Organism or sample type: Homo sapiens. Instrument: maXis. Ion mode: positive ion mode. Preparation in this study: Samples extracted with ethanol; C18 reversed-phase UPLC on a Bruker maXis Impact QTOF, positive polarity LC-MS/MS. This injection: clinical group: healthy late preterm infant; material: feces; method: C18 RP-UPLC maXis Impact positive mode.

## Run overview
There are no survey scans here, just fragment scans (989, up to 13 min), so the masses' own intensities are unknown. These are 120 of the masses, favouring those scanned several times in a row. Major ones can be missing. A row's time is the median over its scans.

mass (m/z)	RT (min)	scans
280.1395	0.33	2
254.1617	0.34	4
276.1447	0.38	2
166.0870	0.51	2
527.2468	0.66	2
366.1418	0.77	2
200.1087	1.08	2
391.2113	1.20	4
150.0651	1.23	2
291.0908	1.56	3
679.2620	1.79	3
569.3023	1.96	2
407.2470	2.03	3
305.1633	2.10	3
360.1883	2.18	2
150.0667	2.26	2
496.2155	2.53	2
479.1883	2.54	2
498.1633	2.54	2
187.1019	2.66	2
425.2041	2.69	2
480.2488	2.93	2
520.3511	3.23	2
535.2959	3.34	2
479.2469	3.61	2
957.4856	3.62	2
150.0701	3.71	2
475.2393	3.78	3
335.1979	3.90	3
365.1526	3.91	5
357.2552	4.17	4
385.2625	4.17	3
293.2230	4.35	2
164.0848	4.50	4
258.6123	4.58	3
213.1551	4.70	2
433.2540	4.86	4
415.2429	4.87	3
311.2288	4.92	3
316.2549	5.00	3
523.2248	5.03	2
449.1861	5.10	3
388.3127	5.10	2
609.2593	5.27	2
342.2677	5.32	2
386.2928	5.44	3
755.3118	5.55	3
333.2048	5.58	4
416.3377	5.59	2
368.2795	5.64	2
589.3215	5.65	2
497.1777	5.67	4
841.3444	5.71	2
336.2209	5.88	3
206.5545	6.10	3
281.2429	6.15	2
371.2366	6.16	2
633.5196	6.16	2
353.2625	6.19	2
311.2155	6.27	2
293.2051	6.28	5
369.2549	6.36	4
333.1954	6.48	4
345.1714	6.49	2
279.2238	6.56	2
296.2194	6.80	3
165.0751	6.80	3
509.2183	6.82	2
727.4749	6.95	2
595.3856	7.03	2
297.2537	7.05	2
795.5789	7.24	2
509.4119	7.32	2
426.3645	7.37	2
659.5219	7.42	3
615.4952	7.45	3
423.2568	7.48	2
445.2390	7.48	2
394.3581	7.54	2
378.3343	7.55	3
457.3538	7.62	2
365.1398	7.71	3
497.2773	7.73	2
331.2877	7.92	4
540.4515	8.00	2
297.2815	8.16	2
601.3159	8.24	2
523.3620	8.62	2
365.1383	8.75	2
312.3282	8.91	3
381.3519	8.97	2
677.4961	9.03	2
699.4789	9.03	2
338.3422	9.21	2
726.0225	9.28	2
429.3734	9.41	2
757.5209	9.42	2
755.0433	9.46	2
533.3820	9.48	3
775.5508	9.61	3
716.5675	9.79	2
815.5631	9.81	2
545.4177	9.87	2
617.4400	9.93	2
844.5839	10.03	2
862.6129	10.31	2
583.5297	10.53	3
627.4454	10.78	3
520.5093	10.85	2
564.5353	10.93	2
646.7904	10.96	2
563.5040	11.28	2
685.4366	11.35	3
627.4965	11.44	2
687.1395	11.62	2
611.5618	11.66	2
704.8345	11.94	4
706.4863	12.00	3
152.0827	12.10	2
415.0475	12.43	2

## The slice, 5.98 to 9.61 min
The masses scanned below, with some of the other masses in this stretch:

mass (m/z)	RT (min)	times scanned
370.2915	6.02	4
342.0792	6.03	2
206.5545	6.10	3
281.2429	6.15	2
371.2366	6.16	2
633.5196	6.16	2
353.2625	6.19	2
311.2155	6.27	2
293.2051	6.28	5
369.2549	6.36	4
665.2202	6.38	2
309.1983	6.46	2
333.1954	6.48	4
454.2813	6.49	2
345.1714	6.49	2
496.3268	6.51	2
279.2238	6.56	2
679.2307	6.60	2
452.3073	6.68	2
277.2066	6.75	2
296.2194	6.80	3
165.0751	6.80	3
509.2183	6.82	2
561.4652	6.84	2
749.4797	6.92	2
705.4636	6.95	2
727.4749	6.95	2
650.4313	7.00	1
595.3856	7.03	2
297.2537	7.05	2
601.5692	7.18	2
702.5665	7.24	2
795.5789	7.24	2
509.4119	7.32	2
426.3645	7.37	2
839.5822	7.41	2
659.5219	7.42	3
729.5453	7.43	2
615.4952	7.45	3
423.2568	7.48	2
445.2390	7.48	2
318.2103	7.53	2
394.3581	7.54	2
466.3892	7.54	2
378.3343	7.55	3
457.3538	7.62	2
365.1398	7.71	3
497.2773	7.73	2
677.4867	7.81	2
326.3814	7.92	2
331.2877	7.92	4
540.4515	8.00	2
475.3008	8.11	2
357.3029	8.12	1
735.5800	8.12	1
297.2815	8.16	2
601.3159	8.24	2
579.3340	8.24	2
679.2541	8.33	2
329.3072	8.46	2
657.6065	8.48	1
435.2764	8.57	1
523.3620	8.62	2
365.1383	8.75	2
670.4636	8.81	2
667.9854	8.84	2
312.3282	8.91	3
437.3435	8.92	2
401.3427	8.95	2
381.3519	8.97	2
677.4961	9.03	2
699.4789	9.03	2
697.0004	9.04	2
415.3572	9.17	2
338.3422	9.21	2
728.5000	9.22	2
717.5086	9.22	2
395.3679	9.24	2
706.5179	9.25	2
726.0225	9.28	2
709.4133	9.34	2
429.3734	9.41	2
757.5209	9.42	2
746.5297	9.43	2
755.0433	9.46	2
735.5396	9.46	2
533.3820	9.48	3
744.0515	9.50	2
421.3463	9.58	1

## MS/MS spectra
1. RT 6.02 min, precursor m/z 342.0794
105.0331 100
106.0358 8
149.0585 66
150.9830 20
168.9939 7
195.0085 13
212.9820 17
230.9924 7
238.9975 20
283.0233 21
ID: Reads as calcium adduct ion (CaC17H19N2OCl+).

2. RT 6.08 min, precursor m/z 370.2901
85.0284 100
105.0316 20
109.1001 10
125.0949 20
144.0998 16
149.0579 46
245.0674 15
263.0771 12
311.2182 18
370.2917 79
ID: Losses from the precursor: C3H9N to 311.2182. By mass alone: 85.0284 C4H5O2+. No confident formula. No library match.

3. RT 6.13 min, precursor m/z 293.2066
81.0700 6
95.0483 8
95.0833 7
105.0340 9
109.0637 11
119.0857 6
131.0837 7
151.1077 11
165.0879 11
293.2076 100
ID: By mass alone: 151.1077 C5H15N2O3+, 119.0857 C9H11+, 81.0700 C6H9+. No confident formula. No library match.

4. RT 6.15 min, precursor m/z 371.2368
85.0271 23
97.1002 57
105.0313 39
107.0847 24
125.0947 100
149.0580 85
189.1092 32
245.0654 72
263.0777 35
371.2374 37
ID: No confident formula. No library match.

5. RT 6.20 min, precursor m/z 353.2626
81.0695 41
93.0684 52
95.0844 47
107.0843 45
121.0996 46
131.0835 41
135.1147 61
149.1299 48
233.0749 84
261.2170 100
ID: By mass alone: 81.0695 C6H9+. No confident formula. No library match.

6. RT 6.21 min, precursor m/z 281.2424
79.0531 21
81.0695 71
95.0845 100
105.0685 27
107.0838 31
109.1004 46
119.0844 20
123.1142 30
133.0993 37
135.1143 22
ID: By mass alone: 81.0695 C6H9+. No confident formula. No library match.

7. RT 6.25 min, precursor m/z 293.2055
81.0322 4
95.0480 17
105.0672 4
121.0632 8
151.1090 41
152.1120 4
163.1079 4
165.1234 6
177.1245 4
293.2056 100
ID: By mass alone: 165.1234 C6H17N2O3+, 163.1079 C6H15N2O3+. No confident formula. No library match.

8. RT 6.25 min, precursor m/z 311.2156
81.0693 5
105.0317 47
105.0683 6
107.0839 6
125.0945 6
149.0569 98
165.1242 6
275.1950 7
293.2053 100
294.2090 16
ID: Losses from the precursor: H2O to 293.2053. By mass alone: 81.0693 C6H9+. No confident formula. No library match.

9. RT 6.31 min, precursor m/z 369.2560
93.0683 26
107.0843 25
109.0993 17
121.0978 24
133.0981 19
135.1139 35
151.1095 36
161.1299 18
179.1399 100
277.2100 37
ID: No confident formula. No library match.

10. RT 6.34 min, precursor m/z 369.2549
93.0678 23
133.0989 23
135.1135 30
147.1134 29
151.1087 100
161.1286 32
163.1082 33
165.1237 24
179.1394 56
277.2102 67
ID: By mass alone: 165.1237 C6H17N2O3+, 163.1082 C6H15N2O3+, 147.1134 C6H15N2O2+. No confident formula. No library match.

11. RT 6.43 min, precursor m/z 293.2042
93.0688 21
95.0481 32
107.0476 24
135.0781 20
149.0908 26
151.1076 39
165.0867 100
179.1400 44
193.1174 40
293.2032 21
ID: No confident formula. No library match.

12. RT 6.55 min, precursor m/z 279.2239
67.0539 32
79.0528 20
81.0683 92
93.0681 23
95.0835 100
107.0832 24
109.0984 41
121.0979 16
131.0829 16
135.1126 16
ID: By mass alone: 67.0539 C5H7+. No confident formula. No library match.

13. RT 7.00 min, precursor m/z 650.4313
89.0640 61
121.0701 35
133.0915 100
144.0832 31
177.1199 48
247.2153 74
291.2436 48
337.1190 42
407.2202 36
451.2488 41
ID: No confident formula. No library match.

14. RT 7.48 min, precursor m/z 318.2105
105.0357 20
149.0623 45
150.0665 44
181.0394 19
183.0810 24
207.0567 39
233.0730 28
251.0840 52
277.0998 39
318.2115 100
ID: No confident formula. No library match.

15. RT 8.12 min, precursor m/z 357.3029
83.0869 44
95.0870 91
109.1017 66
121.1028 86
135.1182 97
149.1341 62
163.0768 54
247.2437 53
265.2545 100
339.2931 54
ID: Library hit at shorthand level: MG 18:1 | C21H40O4 | [M+H]+. The chain is known only by its carbons and double bonds. (monoacylglycerol).
Peak formulas, by exact mass: m/z 109.1017 C8H13+; m/z 135.1182 C10H15+; m/z 247.2437 C18H31+; m/z 265.2545 C18H33O+ (C3H8O3 lost)

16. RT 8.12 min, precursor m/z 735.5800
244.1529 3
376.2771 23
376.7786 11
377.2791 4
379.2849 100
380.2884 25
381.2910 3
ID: Comes out with scan 15, and together they fit one molecule, C21H40O4, as [M+H]+ there and [2M+Na]+ here. That would make the ion C42H80NaO8+.

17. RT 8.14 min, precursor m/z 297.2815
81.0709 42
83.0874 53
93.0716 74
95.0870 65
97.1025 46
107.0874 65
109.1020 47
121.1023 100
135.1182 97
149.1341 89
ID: Likely formula C19H36O2 ([M+H]+, ion C19H37O2+). Likely class: Fatty Acyls.
Peak formulas, by exact mass: m/z 81.0709 C6H9+; m/z 97.1025 C7H13+; m/z 109.1020 C8H13+; m/z 121.1023 C9H13+; m/z 135.1182 C10H15+

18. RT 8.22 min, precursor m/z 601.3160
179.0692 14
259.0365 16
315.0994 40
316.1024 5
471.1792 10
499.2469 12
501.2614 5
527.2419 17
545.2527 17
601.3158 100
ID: Best ion formula, uncertain: C28H51NaO10P+. A better scan would help confirm this.
Peak formulas, by exact mass: m/z 179.0692 C8H12NaO3+; m/z 471.1792 C20H33NaO9P+; m/z 527.2419 C24H41NaO9P+ (C4H10O lost); m/z 545.2527 C24H43NaO10P+ (C4H8 lost); m/z 601.3158 C28H51NaO10P+ precursor

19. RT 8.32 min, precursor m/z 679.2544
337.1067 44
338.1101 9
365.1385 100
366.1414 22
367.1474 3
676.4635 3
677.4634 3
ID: Tentative formulas, best first: C40H39O10+, score 0.34. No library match.

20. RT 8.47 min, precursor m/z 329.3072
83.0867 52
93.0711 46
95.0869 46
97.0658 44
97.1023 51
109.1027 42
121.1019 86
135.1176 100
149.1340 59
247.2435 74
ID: Likely formula C20H40O3 ([M+H]+, ion C20H41O3+). Likely class: Fatty Acyls.
Peak formulas, by exact mass: m/z 83.0867 C6H11+; m/z 93.0711 C7H9+; m/z 97.0658 C6H9O+; m/z 97.1023 C7H13+; m/z 121.1019 C9H13+; m/z 135.1176 C10H15+; m/z 149.1340 C11H17+; m/z 247.2435 C18H31+
Possible structures for C20H40O3 [M+H]+ (probability): ethyl 12-hydroxyoctadecanoate, CCCCCCC(O)CCCCCCCCCCC(=O)OCC: 0.06; ethyl 10-hydroxyoctadecanoate, CCCCCCCCC(O)CCCCCCCCC(=O)OCC: 0.06; ethyl 9-hydroxyoctadecanoate, CCCCCCCCCC(O)CCCCCCCC(=O)OCC: 0.04; ethyl 7-hydroxyoctadecanoate, CCCCCCCCCCCC(O)CCCCCC(=O)OCC: 0.03; none of these: 0.81

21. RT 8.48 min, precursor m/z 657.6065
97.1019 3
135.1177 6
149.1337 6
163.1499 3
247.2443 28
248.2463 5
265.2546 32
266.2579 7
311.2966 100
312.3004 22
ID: The ion is C40H81O6+. Likely class: Fatty Acyls.
Peak formulas, by exact mass: m/z 135.1177 C10H15+; m/z 149.1337 C11H17+; m/z 247.2443 C18H31+; m/z 265.2546 C18H33O+; m/z 311.2966 C20H39O2+

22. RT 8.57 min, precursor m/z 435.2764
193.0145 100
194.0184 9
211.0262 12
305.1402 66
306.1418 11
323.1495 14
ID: Likely formula C25H38O6 ([M+H]+, ion C25H39O6+). Likely class: Benzene and substituted derivatives.
Peak formulas, by exact mass: m/z 193.0145 C9H5O5+; m/z 305.1402 C17H21O5+; m/z 323.1495 C17H23O6+
Possible structures for C25H38O6 [M+H]+ (probability): 2,5-bis(2-ethylhexoxycarbonyl)benzoic acid, CCCCC(CC)COC(=O)c1ccc(C(=O)OCC(CC)CCCC)c(C(=O)O)c1: 0.10; 2,4-Di-(2-ethylhexyl) trimellitate, CCCCC(CC)COC(=O)c1ccc(C(=O)O)c(C(=O)OCC(CC)CCCC)c1: 0.06; 3,4-bis(2-ethylhexoxycarbonyl)benzoic acid, CCCCC(CC)COC(=O)c1ccc(C(=O)O)cc1C(=O)OCC(CC)CCCC: 0.06; 2,5-bis(octoxycarbonyl)benzoic acid, CCCCCCCCOC(=O)c1ccc(C(=O)OCCCCCCCC)c(C(=O)O)c1: 0.04; none of these: 0.74

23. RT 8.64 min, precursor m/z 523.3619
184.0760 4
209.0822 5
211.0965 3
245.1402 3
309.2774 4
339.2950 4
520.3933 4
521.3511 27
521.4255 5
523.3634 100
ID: Best ion formula, uncertain: C28H52NaO7+. A better scan would help confirm this.

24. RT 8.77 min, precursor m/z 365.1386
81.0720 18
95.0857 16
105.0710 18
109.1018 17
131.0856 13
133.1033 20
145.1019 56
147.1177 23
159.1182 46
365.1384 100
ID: Best ion formula, uncertain: C22H21O5+.
Peak formulas, by exact mass: m/z 95.0857 C7H11+; m/z 105.0710 C8H9+; m/z 109.1018 C8H13+; m/z 131.0856 C10H11+; m/z 145.1019 C11H13+; m/z 147.1177 C11H15+; m/z 159.1182 C12H15+; m/z 365.1384 C22H21O5+ precursor

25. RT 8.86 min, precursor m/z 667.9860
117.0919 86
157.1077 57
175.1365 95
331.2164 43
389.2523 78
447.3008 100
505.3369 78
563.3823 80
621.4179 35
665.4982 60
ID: By mass alone: 117.0919 C6H13O2+. No confident formula. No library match.

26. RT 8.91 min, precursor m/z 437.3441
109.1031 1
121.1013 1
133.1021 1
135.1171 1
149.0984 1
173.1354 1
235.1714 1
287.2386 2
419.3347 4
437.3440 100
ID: Best ion formula, uncertain: C30H45O2+.
Peak formulas, by exact mass: m/z 121.1013 C9H13+; m/z 133.1021 C10H13+; m/z 135.1171 C10H15+; m/z 235.1714 C15H23O2+; m/z 287.2386 C20H31O+; m/z 419.3347 C30H43O+ (H2O lost); m/z 437.3440 C30H45O2+ precursor

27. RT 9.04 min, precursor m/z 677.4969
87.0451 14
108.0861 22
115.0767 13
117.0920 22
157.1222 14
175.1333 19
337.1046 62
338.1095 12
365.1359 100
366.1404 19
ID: By mass alone: 117.0920 C6H13O2+, 115.0767 C6H11O2+, 87.0451 C4H7O2+. Tentative formulas, best first: C38H70NaO8+, score 0.16. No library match.

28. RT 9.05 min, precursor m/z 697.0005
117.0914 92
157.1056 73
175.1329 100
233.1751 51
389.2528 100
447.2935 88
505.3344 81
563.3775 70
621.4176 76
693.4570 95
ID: No confident formula. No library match.

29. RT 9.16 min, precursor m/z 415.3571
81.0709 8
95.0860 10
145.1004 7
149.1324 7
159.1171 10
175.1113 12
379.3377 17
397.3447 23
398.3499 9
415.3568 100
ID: Likely formula C28H46O2 ([M+H]+, ion C28H47O2+). Likely class: Steroids and steroid derivatives.
Peak formulas, by exact mass: m/z 81.0709 C6H9+; m/z 95.0860 C7H11+; m/z 149.1324 C11H17+; m/z 159.1171 C12H15+; m/z 175.1113 C12H15O+; m/z 379.3377 C28H43+ (2 H2O lost); m/z 415.3568 C28H47O2+ precursor
Possible structures for C28H46O2 [M+H]+ (probability): CC(C)C(C)CCC(C)C1CCC2C3C(C=O)=C4CC(O)CCC4(C)C3CCC12C: 0.17; 7-Ketocampesterol, CC(C)C(C)CCC(C)C1CCC2C3C(=O)C=C4CC(O)CCC4(C)C3CCC12C: 0.12; CCC(CCCC1CCC2C3C(=O)C=C4CC(O)CCC4(C)C3CCC12C)C(C)C: 0.03; none of these: 0.68

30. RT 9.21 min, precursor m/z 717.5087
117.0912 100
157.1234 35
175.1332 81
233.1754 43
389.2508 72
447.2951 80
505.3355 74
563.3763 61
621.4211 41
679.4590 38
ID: By mass alone: 157.1234 C9H17O2+. No confident formula. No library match.

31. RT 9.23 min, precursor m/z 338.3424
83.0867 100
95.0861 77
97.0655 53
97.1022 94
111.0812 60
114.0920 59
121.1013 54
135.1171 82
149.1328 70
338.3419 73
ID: Likely formula C22H43NO ([M+H]+, ion C22H44NO+). Likely class: Fatty Acyls.
Peak formulas, by exact mass: m/z 83.0867 C6H11+; m/z 95.0861 C7H11+; m/z 97.0655 C6H9O+; m/z 97.1022 C7H13+; m/z 111.0812 C7H11O+; m/z 114.0920 C6H12NO+; m/z 121.1013 C9H13+; m/z 135.1171 C10H15+; m/z 149.1328 C11H17+; m/z 338.3419 C22H44NO+ precursor

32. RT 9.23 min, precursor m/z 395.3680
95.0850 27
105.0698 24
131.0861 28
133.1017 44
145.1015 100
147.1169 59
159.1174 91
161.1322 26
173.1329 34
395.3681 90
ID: Best ion formula, uncertain: C29H47+. Likely class: Steroids and steroid derivatives.
Peak formulas, by exact mass: m/z 95.0850 C7H11+; m/z 105.0698 C8H9+; m/z 131.0861 C10H11+; m/z 133.1017 C10H13+; m/z 145.1015 C11H13+; m/z 147.1169 C11H15+; m/z 159.1174 C12H15+; m/z 161.1322 C12H17+; m/z 173.1329 C13H17+; m/z 395.3681 C29H47+ precursor
Possible structures (probability): Ikshusterol, CCC(CCC(C)C1CCC2C3C(O)C=C4CC(O)CCC4(C)C3CCC12C)C(C)C as [M+H-2H2O]+: 0.19; Stigmast-4-ene-3,6-diol, CCC(CCC(C)C1CCC2C3CC(O)C4=CC(O)CCC4(C)C3CCC12C)C(C)C as [M+H-2H2O]+: 0.04; CCC(CCC(C)C1CCC2C3C=CC4=CC=CCC4(C)C3CCC12C)C(C)C as [M+H]+: 0.04; none of these: 0.73

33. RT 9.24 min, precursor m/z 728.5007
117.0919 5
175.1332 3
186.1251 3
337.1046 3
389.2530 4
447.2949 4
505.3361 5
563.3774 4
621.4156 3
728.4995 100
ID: By mass alone: 117.0919 C6H13O2+. No confident formula. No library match.

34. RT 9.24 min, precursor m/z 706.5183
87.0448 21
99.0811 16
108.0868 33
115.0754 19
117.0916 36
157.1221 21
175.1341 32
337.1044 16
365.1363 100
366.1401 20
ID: By mass alone: 117.0916 C6H13O2+, 99.0811 C6H11O+, 87.0448 C4H7O2+. No confident formula. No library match.

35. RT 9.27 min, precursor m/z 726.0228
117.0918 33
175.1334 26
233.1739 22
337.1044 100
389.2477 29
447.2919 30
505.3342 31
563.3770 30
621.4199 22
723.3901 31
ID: By mass alone: 117.0918 C6H13O2+. No confident formula. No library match.

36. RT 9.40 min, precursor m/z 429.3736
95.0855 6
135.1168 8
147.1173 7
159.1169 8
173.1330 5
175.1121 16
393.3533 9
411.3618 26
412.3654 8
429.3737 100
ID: [M+H]+ of C29H48O2; a weak lead is CCC(CCC(C)C1CCC2C3C(=O)C=C4CC(O)CCC4(C)C3CCC12C)C(C)C or something close to it. Likely class: Steroids and steroid derivatives.
Peak formulas, by exact mass: m/z 95.0855 C7H11+; m/z 135.1168 C10H15+; m/z 147.1173 C11H15+; m/z 159.1169 C12H15+; m/z 173.1330 C13H17+; m/z 175.1121 C12H15O+; m/z 393.3533 C29H45+ (2 H2O lost); m/z 411.3618 C29H47O+ (H2O lost); m/z 429.3737 C29H49O2+ precursor
Possible structures for C29H48O2 [M+H]+ (probability): CCC(CCC(C)C1CCC2C3C(=O)C=C4CC(O)CCC4(C)C3CCC12C)C(C)C: 0.35; CCC(CCC(C)C1CCC2C3C(C=O)=C4CC(O)CCC4(C)C3CCC12C)C(C)C: 0.07; Stigmastane-3,6-dione, CCC(CCC(C)C1CCC2C3CC(=O)C4CC(=O)CCC4(C)C3CCC12C)C(C)C: 0.05; none of these: 0.53

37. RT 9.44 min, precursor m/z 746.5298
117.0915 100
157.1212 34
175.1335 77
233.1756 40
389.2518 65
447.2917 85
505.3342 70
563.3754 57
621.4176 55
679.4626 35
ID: No confident formula. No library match.

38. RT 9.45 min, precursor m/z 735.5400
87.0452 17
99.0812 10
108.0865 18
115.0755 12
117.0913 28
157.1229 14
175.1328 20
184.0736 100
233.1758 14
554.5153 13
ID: By mass alone: 99.0812 C6H11O+, 87.0452 C4H7O2+. No confident formula. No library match.

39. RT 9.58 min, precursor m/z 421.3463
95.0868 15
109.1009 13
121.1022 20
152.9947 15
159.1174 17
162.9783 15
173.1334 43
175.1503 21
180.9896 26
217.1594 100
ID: The ion is C30H45O+. Likely class: Prenol lipids.
Peak formulas, by exact mass: m/z 95.0868 C7H11+; m/z 109.1009 C8H13+; m/z 121.1022 C9H13+; m/z 159.1174 C12H15+; m/z 173.1334 C13H17+; m/z 217.1594 C15H21O+

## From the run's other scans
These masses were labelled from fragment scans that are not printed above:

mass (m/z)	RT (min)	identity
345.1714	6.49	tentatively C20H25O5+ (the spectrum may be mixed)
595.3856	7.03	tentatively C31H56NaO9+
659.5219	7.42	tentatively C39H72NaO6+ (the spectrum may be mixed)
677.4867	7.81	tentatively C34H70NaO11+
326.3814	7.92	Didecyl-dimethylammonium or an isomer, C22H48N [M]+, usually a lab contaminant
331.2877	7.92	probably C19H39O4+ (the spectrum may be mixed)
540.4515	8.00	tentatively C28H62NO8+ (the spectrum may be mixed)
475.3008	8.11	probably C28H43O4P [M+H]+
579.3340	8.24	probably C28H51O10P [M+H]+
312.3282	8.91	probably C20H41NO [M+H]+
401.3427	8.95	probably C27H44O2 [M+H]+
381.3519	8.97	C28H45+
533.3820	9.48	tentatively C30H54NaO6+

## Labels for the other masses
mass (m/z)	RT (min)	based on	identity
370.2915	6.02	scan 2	unknown
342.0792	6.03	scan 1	probably a calcium adduct ion
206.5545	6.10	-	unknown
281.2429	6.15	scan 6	unknown
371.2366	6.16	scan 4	unknown
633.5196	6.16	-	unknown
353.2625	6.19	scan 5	unknown
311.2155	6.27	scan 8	unknown
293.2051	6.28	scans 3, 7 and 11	unknown
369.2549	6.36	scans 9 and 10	unknown
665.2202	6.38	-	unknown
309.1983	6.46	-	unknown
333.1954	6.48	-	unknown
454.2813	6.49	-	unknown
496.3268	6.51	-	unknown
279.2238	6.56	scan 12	unknown
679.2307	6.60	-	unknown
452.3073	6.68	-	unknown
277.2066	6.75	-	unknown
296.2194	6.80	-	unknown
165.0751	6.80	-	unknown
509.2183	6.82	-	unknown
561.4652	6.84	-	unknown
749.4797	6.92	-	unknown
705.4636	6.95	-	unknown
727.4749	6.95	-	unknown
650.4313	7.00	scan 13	unknown
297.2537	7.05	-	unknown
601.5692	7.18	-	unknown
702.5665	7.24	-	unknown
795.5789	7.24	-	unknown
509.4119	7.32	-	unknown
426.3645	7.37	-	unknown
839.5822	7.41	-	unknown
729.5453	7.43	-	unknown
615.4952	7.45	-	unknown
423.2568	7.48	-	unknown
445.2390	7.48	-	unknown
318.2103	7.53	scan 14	unknown
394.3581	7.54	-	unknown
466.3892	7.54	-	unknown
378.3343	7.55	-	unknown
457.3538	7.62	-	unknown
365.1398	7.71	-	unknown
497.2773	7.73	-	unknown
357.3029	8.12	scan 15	putatively MG 18:1, C21H40O4 [M+H]+
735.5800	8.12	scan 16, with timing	probably [2M+Na]+ of the molecule that gives 357.3029 (putatively MG 18:1)
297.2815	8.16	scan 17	probably C19H36O2 [M+H]+
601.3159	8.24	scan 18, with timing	probably [M+Na]+ of the molecule that gives 579.3340 (C28H51O10P)
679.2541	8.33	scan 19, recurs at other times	unknown (perhaps background, or a peak's tail)
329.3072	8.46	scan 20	probably C20H40O3 [M+H]+
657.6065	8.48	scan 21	C40H81O6+
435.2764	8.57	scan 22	probably C25H38O6 [M+H]+
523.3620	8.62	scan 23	tentatively C28H52NaO7+
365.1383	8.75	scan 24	tentatively C22H21O5+
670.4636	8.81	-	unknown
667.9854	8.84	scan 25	unknown
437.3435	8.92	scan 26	tentatively C30H45O2+
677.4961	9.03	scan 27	unknown
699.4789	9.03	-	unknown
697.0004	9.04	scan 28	unknown
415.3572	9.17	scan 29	probably C28H46O2 [M+H]+
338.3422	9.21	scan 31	probably C22H43NO [M+H]+
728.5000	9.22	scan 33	unknown
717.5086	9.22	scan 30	unknown
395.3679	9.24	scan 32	tentatively C29H47+
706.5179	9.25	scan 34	unknown
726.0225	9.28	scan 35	unknown
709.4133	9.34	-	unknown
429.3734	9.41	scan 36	tentatively CCC(CCC(C)C1CCC2C3C(=O)C=C4CC(O)CCC4(C)C3CCC12C)C(C)C or an isomer, C29H48O2 [M+H]+
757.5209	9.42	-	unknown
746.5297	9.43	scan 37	unknown
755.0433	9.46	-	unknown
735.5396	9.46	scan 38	unknown
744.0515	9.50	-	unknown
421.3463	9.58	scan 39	C30H45O+

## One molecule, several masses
- At 8.12 min, 2 masses probably come from one molecule, putatively MG 18:1 (C21H40O4): 357.3029 [M+H]+ and 735.5800 [2M+Na]+.
- At 8.24 min, 2 masses probably come from one molecule, C28H51O10P: 579.3340 [M+H]+ and 601.3159 [M+Na]+.